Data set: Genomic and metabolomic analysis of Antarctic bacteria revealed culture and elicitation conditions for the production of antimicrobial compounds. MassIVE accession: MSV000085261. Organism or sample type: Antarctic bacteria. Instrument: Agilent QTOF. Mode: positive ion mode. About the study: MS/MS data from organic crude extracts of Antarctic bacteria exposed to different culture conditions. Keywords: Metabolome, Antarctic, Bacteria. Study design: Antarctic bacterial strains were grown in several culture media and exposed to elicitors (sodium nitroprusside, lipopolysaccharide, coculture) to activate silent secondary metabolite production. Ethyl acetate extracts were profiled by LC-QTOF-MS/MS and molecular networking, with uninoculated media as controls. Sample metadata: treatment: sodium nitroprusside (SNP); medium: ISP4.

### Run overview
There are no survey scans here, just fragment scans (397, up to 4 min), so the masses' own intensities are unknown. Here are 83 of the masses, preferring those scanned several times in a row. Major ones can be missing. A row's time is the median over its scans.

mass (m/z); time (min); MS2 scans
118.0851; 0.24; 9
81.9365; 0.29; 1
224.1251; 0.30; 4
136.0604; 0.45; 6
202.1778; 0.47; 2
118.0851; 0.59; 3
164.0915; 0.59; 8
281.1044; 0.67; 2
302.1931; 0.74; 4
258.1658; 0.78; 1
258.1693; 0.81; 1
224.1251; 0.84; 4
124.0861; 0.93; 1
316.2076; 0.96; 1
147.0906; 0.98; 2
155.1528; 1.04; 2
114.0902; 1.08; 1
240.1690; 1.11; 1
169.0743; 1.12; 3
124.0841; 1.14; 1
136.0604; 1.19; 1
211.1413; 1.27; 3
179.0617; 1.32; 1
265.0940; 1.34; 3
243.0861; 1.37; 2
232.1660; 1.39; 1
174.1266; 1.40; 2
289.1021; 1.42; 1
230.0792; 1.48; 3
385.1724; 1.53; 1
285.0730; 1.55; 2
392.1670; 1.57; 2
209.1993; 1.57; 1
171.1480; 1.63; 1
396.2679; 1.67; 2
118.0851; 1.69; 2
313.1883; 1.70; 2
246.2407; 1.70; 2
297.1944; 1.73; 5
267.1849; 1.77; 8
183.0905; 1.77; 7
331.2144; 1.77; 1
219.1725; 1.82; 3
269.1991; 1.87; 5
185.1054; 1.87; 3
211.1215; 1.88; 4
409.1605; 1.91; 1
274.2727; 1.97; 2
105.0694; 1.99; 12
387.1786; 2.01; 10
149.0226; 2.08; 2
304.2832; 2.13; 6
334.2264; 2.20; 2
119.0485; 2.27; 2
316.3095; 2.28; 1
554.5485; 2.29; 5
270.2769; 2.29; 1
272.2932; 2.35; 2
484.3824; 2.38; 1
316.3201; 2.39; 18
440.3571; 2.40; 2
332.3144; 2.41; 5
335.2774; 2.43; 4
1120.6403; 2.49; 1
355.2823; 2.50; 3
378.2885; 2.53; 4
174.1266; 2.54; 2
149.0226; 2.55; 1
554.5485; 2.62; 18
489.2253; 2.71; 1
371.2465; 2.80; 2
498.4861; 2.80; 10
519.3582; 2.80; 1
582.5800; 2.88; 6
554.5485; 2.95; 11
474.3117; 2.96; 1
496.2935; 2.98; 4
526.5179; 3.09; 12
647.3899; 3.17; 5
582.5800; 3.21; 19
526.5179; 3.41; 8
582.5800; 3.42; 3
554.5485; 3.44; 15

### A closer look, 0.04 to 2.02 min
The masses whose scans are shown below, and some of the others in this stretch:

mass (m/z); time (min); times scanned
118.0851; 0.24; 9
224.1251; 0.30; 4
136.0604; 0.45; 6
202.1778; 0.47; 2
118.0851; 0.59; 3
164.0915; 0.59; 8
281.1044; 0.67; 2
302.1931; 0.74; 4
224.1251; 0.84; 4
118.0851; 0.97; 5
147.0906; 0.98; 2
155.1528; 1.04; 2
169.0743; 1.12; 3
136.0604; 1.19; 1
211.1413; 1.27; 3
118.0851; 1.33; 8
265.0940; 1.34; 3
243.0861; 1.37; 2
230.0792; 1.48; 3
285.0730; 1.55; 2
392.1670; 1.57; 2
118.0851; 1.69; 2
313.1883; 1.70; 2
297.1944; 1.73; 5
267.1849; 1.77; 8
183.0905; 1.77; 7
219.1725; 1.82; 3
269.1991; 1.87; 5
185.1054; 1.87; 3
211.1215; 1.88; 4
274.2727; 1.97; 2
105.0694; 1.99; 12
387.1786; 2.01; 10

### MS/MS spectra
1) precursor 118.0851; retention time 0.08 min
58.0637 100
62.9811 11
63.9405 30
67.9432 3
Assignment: Composition C5H12NO2+; not identified further.
Fragment ions: 58.0637 C3H8N+ (C2H4O2 lost)

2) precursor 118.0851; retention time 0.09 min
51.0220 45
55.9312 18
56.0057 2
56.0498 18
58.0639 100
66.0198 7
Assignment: Composition C5H12NO2+; not identified further.
Fragment ions: 58.0639 C3H8N+ (C2H4O2 lost); 56.0498 C3H6N+ (C2H6O2 lost); 51.0220 C4H3+

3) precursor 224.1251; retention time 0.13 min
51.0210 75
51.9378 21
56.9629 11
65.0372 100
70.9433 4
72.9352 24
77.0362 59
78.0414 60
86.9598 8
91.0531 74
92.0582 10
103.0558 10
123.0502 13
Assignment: Ion formula probably C12H18NO3+. This scan alone may not settle the call. Some main peaks are unassigned, so the spectrum may be mixed.

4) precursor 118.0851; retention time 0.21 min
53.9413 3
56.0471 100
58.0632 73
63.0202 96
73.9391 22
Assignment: Composition C5H12NO2+; not identified further. This scan alone may not settle the call. Some main peaks are unassigned, so the spectrum may be mixed.

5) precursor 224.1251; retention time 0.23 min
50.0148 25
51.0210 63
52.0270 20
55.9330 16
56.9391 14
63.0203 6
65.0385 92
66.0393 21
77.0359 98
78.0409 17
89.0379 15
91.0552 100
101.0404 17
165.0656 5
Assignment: Composition C12H18NO3+; not identified further. This scan alone may not settle the call. Some main peaks are unassigned, so the spectrum may be mixed.

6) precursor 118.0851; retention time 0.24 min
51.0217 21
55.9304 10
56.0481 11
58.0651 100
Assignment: Composition C5H12NO2+; not identified further.
Fragment ions: 58.0651 C3H8N+ (C2H4O2 lost); 56.0481 C3H6N+ (C2H6O2 lost); 51.0217 C4H3+

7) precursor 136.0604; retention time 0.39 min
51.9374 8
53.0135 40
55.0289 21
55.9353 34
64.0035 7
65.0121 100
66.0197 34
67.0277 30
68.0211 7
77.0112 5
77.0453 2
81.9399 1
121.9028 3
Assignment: Composition C5H6N5+; not identified further.
Fragment ions: 67.0277 C3H3N2+ (C2H3N3 lost); 65.0121 C3HN2+ (C2H5N3 lost); 55.0289 C2H3N2+ (C3H3N3 lost); 53.0135 C2HN2+ (C3H5N3 lost)

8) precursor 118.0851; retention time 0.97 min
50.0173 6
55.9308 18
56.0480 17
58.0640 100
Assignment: Composition C5H12NO2+; not identified further.
Fragment ions: 58.0640 C3H8N+ (C2H4O2 lost); 56.0480 C3H6N+ (C2H6O2 lost)

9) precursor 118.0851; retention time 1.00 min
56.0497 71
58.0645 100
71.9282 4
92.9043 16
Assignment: Composition C5H12NO2+; not identified further.
Fragment ions: 58.0645 C3H8N+ (C2H4O2 lost); 56.0497 C3H6N+ (C2H6O2 lost)

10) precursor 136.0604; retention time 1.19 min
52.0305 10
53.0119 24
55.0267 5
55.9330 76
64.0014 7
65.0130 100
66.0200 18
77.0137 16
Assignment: Composition C5H6N5+; not identified further.
Fragment ions: 77.0137 C4HN2+ (CH5N3 lost); 65.0130 C3HN2+ (C2H5N3 lost); 53.0119 C2HN2+ (C3H5N3 lost)

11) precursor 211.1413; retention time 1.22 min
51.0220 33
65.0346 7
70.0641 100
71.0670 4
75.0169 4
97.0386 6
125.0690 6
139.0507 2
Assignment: Ion C11H19N2O2+, likely [M+H]+ of C11H18N2O2; structure open.
Fragment ions: 125.0690 C6H9N2O+ (C5H10O lost); 97.0386 C4H5N2O+; 70.0641 C4H8N+; 51.0220 C4H3+
Structure candidates for C11H18N2O2 [M+H]+, most likely first: Cyclo(proline-leucine), CC(C)CC1NC(=O)C2CCCN2C1=O 0.36; other 0.64

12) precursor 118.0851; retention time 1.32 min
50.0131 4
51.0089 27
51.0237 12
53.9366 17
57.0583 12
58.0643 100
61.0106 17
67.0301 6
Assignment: Composition C5H12NO2+; not identified further.
Fragment ions: 58.0643 C3H8N+ (C2H4O2 lost); 51.0237 C4H3+

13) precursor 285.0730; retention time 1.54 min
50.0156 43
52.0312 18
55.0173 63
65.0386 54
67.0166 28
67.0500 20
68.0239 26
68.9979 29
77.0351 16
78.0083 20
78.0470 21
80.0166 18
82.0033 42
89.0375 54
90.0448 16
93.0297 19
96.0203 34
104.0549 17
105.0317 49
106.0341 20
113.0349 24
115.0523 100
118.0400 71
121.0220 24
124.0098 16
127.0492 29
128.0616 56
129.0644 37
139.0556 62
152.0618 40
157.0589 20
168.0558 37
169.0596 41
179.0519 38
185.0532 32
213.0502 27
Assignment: Ion C16H13O5+, likely [M+H]+ of C16H12O5; structure open.
Fragment ions: 115.0523 C9H7+; 105.0317 C7H5O+; 89.0375 C7H5+; 68.9979 C3HO2+; 67.0166 C4H3O+; 65.0386 C5H5+; 55.0173 C3H3O+
Structure candidates for C16H12O5 [M+H]+, most likely first: Glycitein, COc1cc2c(=O)c(-c3ccc(O)cc3)coc2cc1O 0.26; other 0.74

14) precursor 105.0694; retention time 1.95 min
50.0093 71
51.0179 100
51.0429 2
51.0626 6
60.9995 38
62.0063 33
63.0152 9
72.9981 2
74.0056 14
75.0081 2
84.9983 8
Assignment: Composition C8H9+; not identified further. Some main peaks are unassigned, so the spectrum may be mixed.

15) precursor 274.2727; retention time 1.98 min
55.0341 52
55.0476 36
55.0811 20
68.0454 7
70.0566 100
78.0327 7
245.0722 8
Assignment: Composition C16H36NO2+; not identified further. This scan alone may not settle the call. Some main peaks are unassigned, so the spectrum may be mixed.

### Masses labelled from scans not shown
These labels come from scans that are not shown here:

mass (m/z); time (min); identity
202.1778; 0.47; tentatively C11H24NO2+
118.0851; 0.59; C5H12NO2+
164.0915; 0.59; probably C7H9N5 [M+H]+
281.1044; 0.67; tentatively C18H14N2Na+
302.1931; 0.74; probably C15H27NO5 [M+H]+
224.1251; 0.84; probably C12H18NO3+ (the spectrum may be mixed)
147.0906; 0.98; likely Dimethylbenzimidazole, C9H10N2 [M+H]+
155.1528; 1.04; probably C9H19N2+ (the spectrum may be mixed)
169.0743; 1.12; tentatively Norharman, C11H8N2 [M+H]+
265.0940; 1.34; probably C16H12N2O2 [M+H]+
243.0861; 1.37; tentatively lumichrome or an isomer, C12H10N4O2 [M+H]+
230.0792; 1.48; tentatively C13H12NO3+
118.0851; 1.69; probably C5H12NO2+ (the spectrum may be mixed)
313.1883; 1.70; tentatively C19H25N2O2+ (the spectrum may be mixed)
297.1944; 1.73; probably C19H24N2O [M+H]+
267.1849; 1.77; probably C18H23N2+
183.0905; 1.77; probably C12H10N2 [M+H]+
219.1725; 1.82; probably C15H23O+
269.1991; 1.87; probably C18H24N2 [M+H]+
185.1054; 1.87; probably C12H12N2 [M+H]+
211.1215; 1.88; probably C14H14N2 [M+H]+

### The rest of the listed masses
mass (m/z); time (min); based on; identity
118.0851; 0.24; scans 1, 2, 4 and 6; C5H12NO2+
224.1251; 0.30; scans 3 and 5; tentatively C12H18NO3+ (the spectrum may be mixed)
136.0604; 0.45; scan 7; C5H6N5+
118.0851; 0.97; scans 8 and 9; C5H12NO2+
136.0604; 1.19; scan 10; C5H6N5+
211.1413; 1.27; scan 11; probably C11H18N2O2 [M+H]+
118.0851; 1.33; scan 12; C5H12NO2+
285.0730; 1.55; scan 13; probably C16H12O5 [M+H]+
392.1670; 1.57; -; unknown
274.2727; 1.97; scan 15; probably C16H36NO2+ (the spectrum may be mixed)
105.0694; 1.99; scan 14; probably C8H9+ (the spectrum may be mixed)
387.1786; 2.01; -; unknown